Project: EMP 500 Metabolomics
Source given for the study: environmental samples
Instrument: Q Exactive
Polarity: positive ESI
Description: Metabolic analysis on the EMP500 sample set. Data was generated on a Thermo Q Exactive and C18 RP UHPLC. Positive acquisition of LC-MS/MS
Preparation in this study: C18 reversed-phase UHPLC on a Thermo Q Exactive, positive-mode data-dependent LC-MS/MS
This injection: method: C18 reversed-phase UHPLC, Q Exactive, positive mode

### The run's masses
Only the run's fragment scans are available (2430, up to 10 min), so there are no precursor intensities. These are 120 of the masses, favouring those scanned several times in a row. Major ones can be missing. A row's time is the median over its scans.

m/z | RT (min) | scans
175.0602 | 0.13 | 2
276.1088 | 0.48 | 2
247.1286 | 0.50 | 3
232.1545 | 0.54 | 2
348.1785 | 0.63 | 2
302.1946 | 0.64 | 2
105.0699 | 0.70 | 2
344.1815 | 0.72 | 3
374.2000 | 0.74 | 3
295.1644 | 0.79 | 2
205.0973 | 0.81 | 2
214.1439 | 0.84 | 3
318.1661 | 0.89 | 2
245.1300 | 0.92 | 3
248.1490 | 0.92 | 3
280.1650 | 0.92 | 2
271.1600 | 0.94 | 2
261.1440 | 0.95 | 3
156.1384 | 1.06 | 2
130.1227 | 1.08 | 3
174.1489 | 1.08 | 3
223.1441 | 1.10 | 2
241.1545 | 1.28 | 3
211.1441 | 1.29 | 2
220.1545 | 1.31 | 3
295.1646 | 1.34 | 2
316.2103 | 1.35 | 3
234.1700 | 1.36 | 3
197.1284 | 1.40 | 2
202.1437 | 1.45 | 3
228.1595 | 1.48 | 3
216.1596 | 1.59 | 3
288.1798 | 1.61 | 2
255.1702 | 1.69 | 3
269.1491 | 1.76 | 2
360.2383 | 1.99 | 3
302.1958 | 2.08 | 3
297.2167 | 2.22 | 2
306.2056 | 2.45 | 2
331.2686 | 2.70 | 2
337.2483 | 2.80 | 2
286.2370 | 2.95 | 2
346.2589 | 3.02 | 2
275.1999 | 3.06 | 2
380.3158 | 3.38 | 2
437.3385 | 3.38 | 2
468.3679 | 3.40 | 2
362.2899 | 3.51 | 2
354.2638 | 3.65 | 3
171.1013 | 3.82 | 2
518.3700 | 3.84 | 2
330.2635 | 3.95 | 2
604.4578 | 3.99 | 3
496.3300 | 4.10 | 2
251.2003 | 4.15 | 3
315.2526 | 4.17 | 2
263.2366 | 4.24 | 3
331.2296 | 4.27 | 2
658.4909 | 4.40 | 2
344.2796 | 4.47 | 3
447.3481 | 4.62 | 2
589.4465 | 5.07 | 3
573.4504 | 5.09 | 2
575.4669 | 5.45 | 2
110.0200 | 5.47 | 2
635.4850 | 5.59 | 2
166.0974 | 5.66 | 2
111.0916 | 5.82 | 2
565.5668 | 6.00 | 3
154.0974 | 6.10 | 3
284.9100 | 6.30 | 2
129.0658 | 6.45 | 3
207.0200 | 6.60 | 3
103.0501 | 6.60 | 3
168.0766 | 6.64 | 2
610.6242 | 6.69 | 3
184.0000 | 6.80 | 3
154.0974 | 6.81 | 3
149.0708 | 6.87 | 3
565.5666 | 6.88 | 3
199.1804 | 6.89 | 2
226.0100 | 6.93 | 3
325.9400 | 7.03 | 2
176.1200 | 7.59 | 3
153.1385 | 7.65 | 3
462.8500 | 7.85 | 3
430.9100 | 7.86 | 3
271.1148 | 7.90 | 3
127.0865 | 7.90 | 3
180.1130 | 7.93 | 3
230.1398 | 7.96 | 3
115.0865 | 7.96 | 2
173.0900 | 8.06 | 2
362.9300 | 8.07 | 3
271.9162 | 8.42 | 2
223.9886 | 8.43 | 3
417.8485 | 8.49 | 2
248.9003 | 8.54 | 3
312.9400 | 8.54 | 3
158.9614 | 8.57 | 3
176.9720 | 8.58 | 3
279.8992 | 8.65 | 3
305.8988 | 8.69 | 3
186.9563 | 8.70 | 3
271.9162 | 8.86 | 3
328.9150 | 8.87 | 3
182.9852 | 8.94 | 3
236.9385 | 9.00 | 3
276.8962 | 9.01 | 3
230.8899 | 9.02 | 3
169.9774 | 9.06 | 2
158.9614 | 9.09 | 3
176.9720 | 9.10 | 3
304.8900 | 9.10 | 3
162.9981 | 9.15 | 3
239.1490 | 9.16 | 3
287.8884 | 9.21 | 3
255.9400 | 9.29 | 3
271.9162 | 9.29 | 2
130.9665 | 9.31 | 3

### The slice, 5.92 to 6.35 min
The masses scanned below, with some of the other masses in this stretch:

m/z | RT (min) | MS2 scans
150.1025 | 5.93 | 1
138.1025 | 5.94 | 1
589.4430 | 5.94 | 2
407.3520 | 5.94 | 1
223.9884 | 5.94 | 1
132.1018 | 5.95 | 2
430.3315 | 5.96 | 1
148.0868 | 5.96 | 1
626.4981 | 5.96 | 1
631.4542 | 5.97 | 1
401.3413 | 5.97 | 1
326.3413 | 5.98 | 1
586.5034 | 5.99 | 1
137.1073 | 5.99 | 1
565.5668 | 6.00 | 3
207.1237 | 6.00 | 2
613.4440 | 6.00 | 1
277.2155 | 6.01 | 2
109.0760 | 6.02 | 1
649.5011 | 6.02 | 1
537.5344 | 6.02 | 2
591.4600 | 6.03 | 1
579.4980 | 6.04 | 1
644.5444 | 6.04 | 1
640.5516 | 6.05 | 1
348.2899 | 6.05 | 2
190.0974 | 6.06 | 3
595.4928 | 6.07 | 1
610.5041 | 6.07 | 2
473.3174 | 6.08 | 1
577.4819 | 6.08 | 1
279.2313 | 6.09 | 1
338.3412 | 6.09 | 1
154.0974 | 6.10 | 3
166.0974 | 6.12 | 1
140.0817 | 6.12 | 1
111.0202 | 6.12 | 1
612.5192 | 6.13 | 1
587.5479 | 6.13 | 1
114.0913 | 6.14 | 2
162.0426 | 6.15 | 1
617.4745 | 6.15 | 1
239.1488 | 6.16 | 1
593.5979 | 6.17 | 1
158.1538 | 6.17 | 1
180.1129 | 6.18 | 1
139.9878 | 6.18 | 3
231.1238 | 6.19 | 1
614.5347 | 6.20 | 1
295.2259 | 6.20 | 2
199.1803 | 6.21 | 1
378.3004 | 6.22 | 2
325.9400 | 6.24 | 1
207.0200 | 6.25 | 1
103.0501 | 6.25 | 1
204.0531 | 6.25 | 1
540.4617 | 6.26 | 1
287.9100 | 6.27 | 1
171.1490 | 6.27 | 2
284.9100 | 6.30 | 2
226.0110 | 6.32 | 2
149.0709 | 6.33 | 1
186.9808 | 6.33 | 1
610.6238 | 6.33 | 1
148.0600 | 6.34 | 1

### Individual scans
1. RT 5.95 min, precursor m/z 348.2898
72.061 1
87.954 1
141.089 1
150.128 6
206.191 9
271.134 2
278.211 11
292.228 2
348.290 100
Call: Composition C22H38NO2+; not identified further. Confidence 1.00.
Peak formulas, by exact mass: 348.290 = C22H38NO2+ (precursor) | 292.228 = C18H30NO2+ loss of C4H8 | 278.211 = C17H28NO2+ loss of C5H10 | 206.191 = C14H24N+ | 150.128 = C10H16N+

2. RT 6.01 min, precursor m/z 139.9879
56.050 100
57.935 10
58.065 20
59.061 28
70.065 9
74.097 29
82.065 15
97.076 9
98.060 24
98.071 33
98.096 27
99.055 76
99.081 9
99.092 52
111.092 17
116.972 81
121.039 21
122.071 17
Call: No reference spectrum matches. No formula scored well.

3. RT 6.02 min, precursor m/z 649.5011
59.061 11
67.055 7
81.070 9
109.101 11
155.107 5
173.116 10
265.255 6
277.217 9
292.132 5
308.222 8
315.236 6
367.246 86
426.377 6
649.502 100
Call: Best ion formula, uncertain: C37H70NaO7+. Confidence 0.52.
Peak formulas, by exact mass: 649.502 = C37H70NaO7+ (precursor) | 277.217 = C18H29O2+ | 155.107 = C9H15O2+ | 109.101 = C8H13+ | 81.070 = C6H9+ | 67.055 = C5H7+

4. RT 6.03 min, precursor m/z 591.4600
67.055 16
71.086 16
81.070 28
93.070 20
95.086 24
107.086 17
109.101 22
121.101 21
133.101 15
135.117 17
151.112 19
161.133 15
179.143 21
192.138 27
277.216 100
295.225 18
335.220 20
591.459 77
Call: Composition C36H63O6+; not identified further. Confidence 0.99.
Peak formulas, by exact mass: 591.459 = C36H63O6+ (precursor) | 295.225 = C18H31O3+ | 277.216 = C18H29O2+ | 179.143 = C12H19O+ | 161.133 = C12H17+ | 151.112 = C10H15O+ | 135.117 = C10H15+ | 133.101 = C10H13+ | 109.101 = C8H13+ | 107.086 = C8H11+ | 95.086 = C7H11+ | 93.070 = C7H9+ | 81.070 = C6H9+ | 71.086 = C5H11+ | 67.055 = C5H7+

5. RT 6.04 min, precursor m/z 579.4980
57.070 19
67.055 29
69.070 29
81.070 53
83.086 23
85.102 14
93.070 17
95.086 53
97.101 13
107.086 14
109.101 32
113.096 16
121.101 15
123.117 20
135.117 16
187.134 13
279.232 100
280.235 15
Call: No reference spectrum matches. Tentative formulas, best first: C36H67O5+, score 0.87. Under C36H67O5+: fragments: 279.232 C18H31O2+, 187.134 C10H19O3+, 135.117 C10H15+, 123.117 C9H15+, 113.096 C7H13O+, 109.101 C8H13+, 107.086 C8H11+, 97.101 C7H13+, 95.086 C7H11+, 93.070 C7H9+, 85.102 C6H13+, 83.086 C6H11+, 81.070 C6H9+, 69.070 C5H9+, 67.055 C5H7+, 57.070 C4H9+.

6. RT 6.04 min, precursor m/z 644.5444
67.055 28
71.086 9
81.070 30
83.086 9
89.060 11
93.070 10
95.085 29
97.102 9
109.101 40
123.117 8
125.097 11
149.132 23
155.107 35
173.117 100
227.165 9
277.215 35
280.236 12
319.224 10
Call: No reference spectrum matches. Tentative formulas, best first: C37H74NO7+, score 0.86. Under C37H74NO7+: fragments: 277.215 C18H29O2+, 227.165 C13H23O3+, 173.117 C9H17O3+, 155.107 C9H15O2+, 149.132 C11H17+, 125.097 C8H13O+, 123.117 C9H15+, 109.101 C8H13+, 97.102 C7H13+, 95.085 C7H11+, 93.070 C7H9+, 83.086 C6H11+, 81.070 C6H9+, 71.086 C5H11+, 67.055 C5H7+.

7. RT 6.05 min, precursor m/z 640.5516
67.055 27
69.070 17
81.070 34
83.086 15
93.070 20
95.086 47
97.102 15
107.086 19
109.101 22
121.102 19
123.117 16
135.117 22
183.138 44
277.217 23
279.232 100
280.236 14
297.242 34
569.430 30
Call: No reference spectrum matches. Tentative formulas, best first: C38H74NO6+, score 0.82. The first would be C38H70O6 as [M+NH4]+. Under C38H74NO6+: assigned product ions: 297.242 C18H33O3+, 279.232 C18H31O2+, 277.217 C18H29O2+, 183.138 C11H19O2+, 135.117 C10H15+, 123.117 C9H15+, 109.101 C8H13+, 107.086 C8H11+, 97.102 C7H13+, 95.086 C7H11+, 93.070 C7H9+, 83.086 C6H11+, 81.070 C6H9+, 69.070 C5H9+, 67.055 C5H7+.

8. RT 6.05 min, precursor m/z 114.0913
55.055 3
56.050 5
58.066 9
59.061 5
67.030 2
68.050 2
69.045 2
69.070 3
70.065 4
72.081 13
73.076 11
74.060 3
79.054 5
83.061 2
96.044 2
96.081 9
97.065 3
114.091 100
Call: C6H12NO+; most likely C6H11NO as [M+H]+. No structure assigned. Confidence 0.77.
Peak formulas, by exact mass: 114.091 = C6H12NO+ (precursor) | 97.065 = C6H9O+ loss of NH3 | 96.081 = C6H10N+ loss of H2O | 79.054 = C6H7+ loss of H2O + NH3 | 74.060 = C3H8NO+ loss of C3H4 | 72.081 = C4H10N+ loss of C2H2O | 70.065 = C4H8N+ loss of C2H4O | 69.070 = C5H9+ loss of CH3NO | 68.050 = C4H6N+ loss of C2H6O | 58.066 = C3H8N+ loss of C3H4O | 56.050 = C3H6N+ loss of C3H6O | 55.055 = C4H7+ loss of C2H5NO
Ranked candidates for C6H11NO [M+H]+: Caprolactam, OC1=NCCCCC1 22% | 3-iminohexan-2-one, CCCC(=N)C(C)=O 7% | 4-iminohexan-2-one, CCC(=N)CC(C)=O 4% | something else 67%

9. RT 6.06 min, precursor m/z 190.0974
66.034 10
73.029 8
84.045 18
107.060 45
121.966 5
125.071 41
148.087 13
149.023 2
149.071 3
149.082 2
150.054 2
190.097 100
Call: Composition C10H12N3O+; not identified further. Confidence 0.99.
Peak formulas, by exact mass: 190.097 = C10H12N3O+ (precursor) | 149.071 = C8H9N2O+ loss of C2H3N | 148.087 = C8H10N3+ loss of C2H2O | 125.071 = C6H9N2O+ loss of C4H3N | 107.060 = C6H7N2+ loss of C4H5NO | 84.045 = C4H6NO+ | 66.034 = C4H4N+

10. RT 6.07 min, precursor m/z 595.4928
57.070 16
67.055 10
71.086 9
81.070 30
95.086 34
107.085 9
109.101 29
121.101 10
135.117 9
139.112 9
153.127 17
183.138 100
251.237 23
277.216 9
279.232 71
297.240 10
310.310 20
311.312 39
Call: Best ion formula, uncertain: C36H67O6+. The call may need more than this one scan. Confidence 0.60.
Peak formulas, by exact mass: 279.232 = C18H31O2+ | 277.216 = C18H29O2+ | 251.237 = C17H31O+ | 183.138 = C11H19O2+ | 153.127 = C10H17O+ | 139.112 = C9H15O+ | 135.117 = C10H15+ | 109.101 = C8H13+ | 107.085 = C8H11+ | 95.086 = C7H11+ | 81.070 = C6H9+ | 71.086 = C5H11+ | 67.055 = C5H7+ | 57.070 = C4H9+

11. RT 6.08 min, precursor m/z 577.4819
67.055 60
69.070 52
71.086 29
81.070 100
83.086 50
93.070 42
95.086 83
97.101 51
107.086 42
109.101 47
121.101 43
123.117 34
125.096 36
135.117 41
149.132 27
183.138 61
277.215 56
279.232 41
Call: Best ion formula, uncertain: C36H65O5+. Confidence 0.56.
Peak formulas, by exact mass: 279.232 = C18H31O2+ | 277.215 = C18H29O2+ | 183.138 = C11H19O2+ | 149.132 = C11H17+ | 135.117 = C10H15+ | 125.096 = C8H13O+ | 123.117 = C9H15+ | 109.101 = C8H13+ | 107.086 = C8H11+ | 97.101 = C7H13+ | 95.086 = C7H11+ | 93.070 = C7H9+ | 83.086 = C6H11+ | 81.070 = C6H9+ | 71.086 = C5H11+ | 69.070 = C5H9+ | 67.055 = C5H7+

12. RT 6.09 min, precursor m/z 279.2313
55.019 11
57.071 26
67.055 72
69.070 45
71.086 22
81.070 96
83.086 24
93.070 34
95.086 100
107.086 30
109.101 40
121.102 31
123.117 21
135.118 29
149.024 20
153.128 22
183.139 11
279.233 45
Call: Composition C18H31O2+; not identified further. Confidence 1.00.
Peak formulas, by exact mass: 279.233 = C18H31O2+ (precursor) | 183.139 = C11H19O2+ loss of C7H12 | 153.128 = C10H17O+ | 135.118 = C10H15+ | 123.117 = C9H15+ | 109.101 = C8H13+ | 107.086 = C8H11+ | 95.086 = C7H11+ | 93.070 = C7H9+ | 83.086 = C6H11+ | 81.070 = C6H9+ | 71.086 = C5H11+ | 69.070 = C5H9+ | 67.055 = C5H7+ | 57.071 = C4H9+ | 55.019 = C3H3O+

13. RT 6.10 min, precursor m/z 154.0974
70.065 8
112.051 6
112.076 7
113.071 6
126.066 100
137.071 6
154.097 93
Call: C7H12N3O+; most likely C7H11N3O as [M+H]+. No structure assigned. Confidence 0.83.
Peak formulas, by exact mass: 154.097 = C7H12N3O+ (precursor) | 137.071 = C7H9N2O+ loss of NH3 | 126.066 = C5H8N3O+ loss of C2H4 | 113.071 = C5H9N2O+ loss of C2H3N | 112.076 = C6H10NO+ loss of CH2N2 | 112.051 = C4H6N3O+ loss of C3H6 | 70.065 = C4H8N+ loss of C3H4N2O
Ranked candidates for C7H11N3O [M+H]+: N-Acetylhistamine, CC(=O)NCCc1c[nH]cn1 22% | something else 78%

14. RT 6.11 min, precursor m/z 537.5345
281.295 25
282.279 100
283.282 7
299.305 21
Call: [M+H]+ of C34H68N2O2; a weak lead is N-[2-(hexadecanoylamino)ethyl]hexadecanamide, CCCCCCCCCCCCCCCC(=O)NCCNC(=O)CCCCCCCCCCCCCCC or something close to it. Confidence 0.68.
Peak formulas, by exact mass: 299.305 = C18H39N2O+ | 282.279 = C18H36NO+ | 281.295 = C18H37N2+

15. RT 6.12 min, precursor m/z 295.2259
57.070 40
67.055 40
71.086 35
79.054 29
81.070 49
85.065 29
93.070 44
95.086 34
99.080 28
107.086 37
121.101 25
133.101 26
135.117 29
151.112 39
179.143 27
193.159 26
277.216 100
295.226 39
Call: Composition C18H31O3+; not identified further. Confidence 1.00.
Peak formulas, by exact mass: 295.226 = C18H31O3+ (precursor) | 277.216 = C18H29O2+ loss of H2O | 193.159 = C13H21O+ | 179.143 = C12H19O+ | 151.112 = C10H15O+ | 135.117 = C10H15+ | 133.101 = C10H13+ | 107.086 = C8H11+ | 99.080 = C6H11O+ | 95.086 = C7H11+ | 93.070 = C7H9+ | 85.065 = C5H9O+ | 81.070 = C6H9+ | 79.054 = C6H7+ | 71.086 = C5H11+ | 67.055 = C5H7+ | 57.070 = C4H9+

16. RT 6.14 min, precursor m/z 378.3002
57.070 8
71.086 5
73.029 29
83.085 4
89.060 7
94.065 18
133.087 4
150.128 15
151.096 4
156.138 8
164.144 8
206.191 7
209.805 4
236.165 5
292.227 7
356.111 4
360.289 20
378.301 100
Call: Composition C23H40NO3+; not identified further. Confidence 0.97.
Peak formulas, by exact mass: 378.301 = C23H40NO3+ (precursor) | 360.289 = C23H38NO2+ loss of H2O | 292.227 = C18H30NO2+ loss of C5H10O | 236.165 = C14H22NO2+ | 206.191 = C14H24N+ | 164.144 = C11H18N+ | 156.138 = C9H18NO+ | 150.128 = C10H16N+ | 94.065 = C6H8N+ | 83.085 = C6H11+ | 73.029 = C3H5O2+ | 71.086 = C5H11+ | 57.070 = C4H9+

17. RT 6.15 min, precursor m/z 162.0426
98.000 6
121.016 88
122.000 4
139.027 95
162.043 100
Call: Likely calcium adduct ion: CaC2H10N4O2+. Confidence 0.67.

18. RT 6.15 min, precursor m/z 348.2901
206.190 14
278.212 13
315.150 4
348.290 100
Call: Composition C22H38NO2+; not identified further. Confidence 0.94.
Peak formulas, by exact mass: 348.290 = C22H38NO2+ (precursor) | 278.212 = C17H28NO2+ loss of C5H10 | 206.190 = C14H24N+

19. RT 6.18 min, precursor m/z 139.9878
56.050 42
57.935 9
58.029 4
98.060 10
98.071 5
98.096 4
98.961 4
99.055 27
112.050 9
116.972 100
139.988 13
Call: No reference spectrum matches. No formula scored well.

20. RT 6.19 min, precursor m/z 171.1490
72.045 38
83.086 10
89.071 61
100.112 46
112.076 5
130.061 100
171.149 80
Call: C9H19N2O+; most likely C9H18N2O as [M+H]+. No structure assigned. Confidence 0.92.
Peak formulas, by exact mass: 171.149 = C9H19N2O+ (precursor) | 112.076 = C6H10NO+ loss of C3H9N | 100.112 = C6H14N+ loss of C3H5NO | 89.071 = C3H9N2O+ loss of C6H10 | 83.086 = C6H11+ loss of C3H8N2O | 72.045 = C3H6NO+ loss of C6H13N

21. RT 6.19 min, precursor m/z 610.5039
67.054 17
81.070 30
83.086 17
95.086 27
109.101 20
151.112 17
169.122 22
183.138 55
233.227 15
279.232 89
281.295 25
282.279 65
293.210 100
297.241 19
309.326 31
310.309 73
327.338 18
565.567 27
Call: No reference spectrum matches. No formula scored well. Low-mass fragments fit 109.101 C8H13+, 95.086 C7H11+, 83.086 C6H11+, 81.070 C6H9+, 67.054 C5H7+.

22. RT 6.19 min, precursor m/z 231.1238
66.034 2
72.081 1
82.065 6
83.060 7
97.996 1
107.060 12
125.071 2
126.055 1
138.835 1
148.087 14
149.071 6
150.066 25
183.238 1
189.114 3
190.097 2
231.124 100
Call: C12H15N4O+; most likely C12H14N4O as [M+H]+. No structure assigned. Confidence 0.86.
Peak formulas, by exact mass: 231.124 = C12H15N4O+ (precursor) | 190.097 = C10H12N3O+ loss of C2H3N | 189.114 = C10H13N4+ loss of C2H2O | 150.066 = C7H8N3O+ loss of C5H7N | 149.071 = C8H9N2O+ loss of C4H6N2 | 148.087 = C8H10N3+ loss of C4H5NO | 125.071 = C6H9N2O+ | 107.060 = C6H7N2+ | 83.060 = C4H7N2+ | 82.065 = C5H8N+ | 72.081 = C4H10N+ | 66.034 = C4H4N+

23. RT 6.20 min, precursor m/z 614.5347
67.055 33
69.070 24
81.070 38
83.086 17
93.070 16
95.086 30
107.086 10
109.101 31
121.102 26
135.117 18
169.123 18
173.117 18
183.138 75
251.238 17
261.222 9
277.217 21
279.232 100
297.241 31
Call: Best ion formula, uncertain: C36H72NO6+. Confidence 0.61.
Peak formulas, by exact mass: 297.241 = C18H33O3+ | 279.232 = C18H31O2+ | 277.217 = C18H29O2+ | 261.222 = C18H29O+ | 251.238 = C17H31O+ | 183.138 = C11H19O2+ | 173.117 = C9H17O3+ | 169.123 = C10H17O2+ | 135.117 = C10H15+ | 109.101 = C8H13+ | 107.086 = C8H11+ | 95.086 = C7H11+ | 93.070 = C7H9+ | 83.086 = C6H11+ | 81.070 = C6H9+ | 69.070 = C5H9+ | 67.055 = C5H7+

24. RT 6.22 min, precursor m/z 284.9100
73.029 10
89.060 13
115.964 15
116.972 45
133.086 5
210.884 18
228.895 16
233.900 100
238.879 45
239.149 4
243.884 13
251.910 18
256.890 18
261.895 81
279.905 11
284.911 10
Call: Reads as inorganic or metal-containing ion. Confidence 0.80.

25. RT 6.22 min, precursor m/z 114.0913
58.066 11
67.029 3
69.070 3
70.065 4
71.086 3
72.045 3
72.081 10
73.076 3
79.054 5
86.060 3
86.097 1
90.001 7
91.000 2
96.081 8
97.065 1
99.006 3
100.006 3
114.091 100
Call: C6H12NO+; most likely C6H11NO as [M+H]+. No structure assigned. Confidence 0.73.
Peak formulas, by exact mass: 114.091 = C6H12NO+ (precursor) | 97.065 = C6H9O+ loss of NH3 | 96.081 = C6H10N+ loss of H2O | 86.097 = C5H12N+ loss of CO | 86.060 = C4H8NO+ loss of C2H4 | 79.054 = C6H7+ loss of H2O + NH3 | 72.081 = C4H10N+ loss of C2H2O | 72.045 = C3H6NO+ loss of C3H6 | 71.086 = C5H11+ loss of HNCO | 70.065 = C4H8N+ loss of C2H4O | 69.070 = C5H9+ loss of CH3NO | 58.066 = C3H8N+ loss of C3H4O
Ranked candidates for C6H11NO [M+H]+: Caprolactam, OC1=NCCCCC1 10% | 3-iminohexan-2-one, CCCC(=N)C(C)=O 7% | something else 83%

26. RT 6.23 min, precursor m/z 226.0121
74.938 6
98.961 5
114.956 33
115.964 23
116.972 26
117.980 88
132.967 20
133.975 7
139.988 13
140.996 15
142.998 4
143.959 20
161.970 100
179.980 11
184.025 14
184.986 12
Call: Reads as inorganic or metal-containing ion. Confidence 0.80.

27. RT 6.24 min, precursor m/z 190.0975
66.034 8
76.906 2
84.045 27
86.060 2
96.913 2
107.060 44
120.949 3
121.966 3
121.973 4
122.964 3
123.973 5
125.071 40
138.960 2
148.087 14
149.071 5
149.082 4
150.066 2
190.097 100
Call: C10H12N3O+; most likely C10H11N3O as [M+H]+. No structure assigned. Confidence 0.91.
Peak formulas, by exact mass: 190.097 = C10H12N3O+ (precursor) | 150.066 = C7H8N3O+ loss of C3H4 | 149.071 = C8H9N2O+ loss of C2H3N | 148.087 = C8H10N3+ loss of C2H2O | 125.071 = C6H9N2O+ loss of C4H3N | 107.060 = C6H7N2+ loss of C4H5NO | 86.060 = C4H8NO+ | 84.045 = C4H6NO+ | 66.034 = C4H4N+
Ranked candidates for C10H11N3O [M+H]+: Cc1cc(C)n2c(=O)cc(C)nc2n1 (in silico) 20% | something else 80%

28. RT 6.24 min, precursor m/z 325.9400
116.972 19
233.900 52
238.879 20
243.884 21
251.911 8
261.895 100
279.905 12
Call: Reads as inorganic or metal-containing ion. Confidence 0.80.

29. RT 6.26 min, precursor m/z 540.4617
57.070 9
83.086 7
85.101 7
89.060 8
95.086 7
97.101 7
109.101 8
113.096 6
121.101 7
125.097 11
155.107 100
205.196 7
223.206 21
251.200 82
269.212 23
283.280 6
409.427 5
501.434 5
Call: Best ion formula, uncertain: C32H62NO5+. Confidence 0.53.
Peak formulas, by exact mass: 269.212 = C16H29O3+ | 251.200 = C16H27O2+ | 223.206 = C15H27O+ | 205.196 = C15H25+ | 155.107 = C9H15O2+ | 125.097 = C8H13O+ | 113.096 = C7H13O+ | 109.101 = C8H13+ | 97.101 = C7H13+ | 95.086 = C7H11+ | 85.101 = C6H13+ | 83.086 = C6H11+ | 57.070 = C4H9+

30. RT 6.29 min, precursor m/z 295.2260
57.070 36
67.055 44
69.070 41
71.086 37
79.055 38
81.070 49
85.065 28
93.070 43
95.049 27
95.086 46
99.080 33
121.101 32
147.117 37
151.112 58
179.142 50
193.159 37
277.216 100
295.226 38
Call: C18H31O3+; most likely C18H30O3 as [M+H]+. No structure assigned. Confidence 0.89.
Peak formulas, by exact mass: 295.226 = C18H31O3+ (precursor) | 277.216 = C18H29O2+ loss of H2O | 193.159 = C13H21O+ | 179.142 = C12H19O+ | 151.112 = C10H15O+ | 147.117 = C11H15+ | 99.080 = C6H11O+ | 95.086 = C7H11+ | 95.049 = C6H7O+ | 93.070 = C7H9+ | 85.065 = C5H9O+ | 81.070 = C6H9+ | 79.055 = C6H7+ | 71.086 = C5H11+ | 69.070 = C5H9+ | 67.055 = C5H7+ | 57.070 = C4H9+

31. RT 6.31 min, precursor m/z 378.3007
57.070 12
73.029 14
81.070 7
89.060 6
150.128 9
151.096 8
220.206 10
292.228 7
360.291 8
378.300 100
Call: Composition C23H40NO3+; not identified further. Confidence 0.98.
Peak formulas, by exact mass: 378.300 = C23H40NO3+ (precursor) | 360.291 = C23H38NO2+ loss of H2O | 292.228 = C18H30NO2+ loss of C5H10O | 220.206 = C15H26N+ | 150.128 = C10H16N+ | 81.070 = C6H9+ | 73.029 = C3H5O2+ | 57.070 = C4H9+

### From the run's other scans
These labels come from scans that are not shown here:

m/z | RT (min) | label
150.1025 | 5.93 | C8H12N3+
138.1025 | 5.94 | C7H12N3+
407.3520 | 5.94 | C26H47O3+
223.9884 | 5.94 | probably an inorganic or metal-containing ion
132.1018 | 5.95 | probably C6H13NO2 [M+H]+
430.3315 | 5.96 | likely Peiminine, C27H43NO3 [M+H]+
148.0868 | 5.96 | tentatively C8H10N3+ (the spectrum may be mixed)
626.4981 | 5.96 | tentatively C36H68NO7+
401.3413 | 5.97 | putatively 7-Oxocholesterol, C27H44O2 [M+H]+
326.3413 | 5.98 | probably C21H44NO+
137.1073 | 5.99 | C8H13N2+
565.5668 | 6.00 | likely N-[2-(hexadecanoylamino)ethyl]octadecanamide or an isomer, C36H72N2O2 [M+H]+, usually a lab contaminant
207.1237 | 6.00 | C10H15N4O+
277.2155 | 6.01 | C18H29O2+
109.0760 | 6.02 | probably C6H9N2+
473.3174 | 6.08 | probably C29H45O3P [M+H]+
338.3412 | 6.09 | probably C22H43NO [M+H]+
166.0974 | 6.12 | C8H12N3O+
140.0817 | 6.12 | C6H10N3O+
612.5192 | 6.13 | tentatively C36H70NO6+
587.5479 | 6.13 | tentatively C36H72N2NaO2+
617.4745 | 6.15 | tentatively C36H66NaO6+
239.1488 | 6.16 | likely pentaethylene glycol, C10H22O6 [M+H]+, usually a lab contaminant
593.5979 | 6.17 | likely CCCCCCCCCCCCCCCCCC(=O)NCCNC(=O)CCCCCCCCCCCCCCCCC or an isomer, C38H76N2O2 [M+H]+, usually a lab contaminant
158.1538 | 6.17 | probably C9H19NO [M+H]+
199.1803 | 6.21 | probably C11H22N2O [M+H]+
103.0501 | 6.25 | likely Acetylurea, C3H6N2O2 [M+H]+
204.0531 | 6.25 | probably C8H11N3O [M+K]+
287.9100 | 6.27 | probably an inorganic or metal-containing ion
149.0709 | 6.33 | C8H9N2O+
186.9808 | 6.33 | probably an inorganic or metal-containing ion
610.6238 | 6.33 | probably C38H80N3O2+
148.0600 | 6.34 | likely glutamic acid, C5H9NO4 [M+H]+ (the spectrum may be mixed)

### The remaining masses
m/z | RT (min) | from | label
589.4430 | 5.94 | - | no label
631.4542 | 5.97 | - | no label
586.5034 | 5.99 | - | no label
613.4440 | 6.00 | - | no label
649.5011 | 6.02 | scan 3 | tentatively C37H70NaO7+
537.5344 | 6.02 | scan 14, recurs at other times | tentatively N-[2-(hexadecanoylamino)ethyl]hexadecanamide or an isomer, C34H68N2O2 [M+H]+, usually a lab contaminant (perhaps background, or a peak's tail)
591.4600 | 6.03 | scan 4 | C36H63O6+
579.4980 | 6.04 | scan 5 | no label
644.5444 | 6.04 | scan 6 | no label
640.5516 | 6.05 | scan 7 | no label
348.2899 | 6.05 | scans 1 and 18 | C22H38NO2+
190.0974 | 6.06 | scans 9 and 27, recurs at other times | probably C10H11N3O [M+H]+ (perhaps background, or a peak's tail)
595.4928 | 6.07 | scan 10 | tentatively C36H67O6+
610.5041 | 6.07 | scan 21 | no label
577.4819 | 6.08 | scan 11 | tentatively C36H65O5+
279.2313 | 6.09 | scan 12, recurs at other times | C18H31O2+ (perhaps background, or a peak's tail)
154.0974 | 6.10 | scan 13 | probably C7H11N3O [M+H]+
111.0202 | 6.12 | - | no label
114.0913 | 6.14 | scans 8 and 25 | probably C6H11NO [M+H]+
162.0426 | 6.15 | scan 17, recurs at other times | probably a calcium adduct ion (perhaps background, or a peak's tail)
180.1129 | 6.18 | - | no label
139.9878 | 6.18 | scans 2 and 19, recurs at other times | no label (perhaps background, or a peak's tail)
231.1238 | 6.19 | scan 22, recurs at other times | probably C12H14N4O [M+H]+ (perhaps background, or a peak's tail)
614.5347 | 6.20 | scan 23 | tentatively C36H72NO6+
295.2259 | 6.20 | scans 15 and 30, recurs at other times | probably C18H30O3 [M+H]+ (perhaps background, or a peak's tail)
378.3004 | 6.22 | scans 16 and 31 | C23H40NO3+
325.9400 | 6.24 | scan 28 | probably an inorganic or metal-containing ion
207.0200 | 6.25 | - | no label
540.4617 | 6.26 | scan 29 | tentatively C32H62NO5+
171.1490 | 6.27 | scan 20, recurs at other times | probably C9H18N2O [M+H]+ (perhaps background, or a peak's tail)
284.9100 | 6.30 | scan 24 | probably an inorganic or metal-containing ion
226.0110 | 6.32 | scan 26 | probably an inorganic or metal-containing ion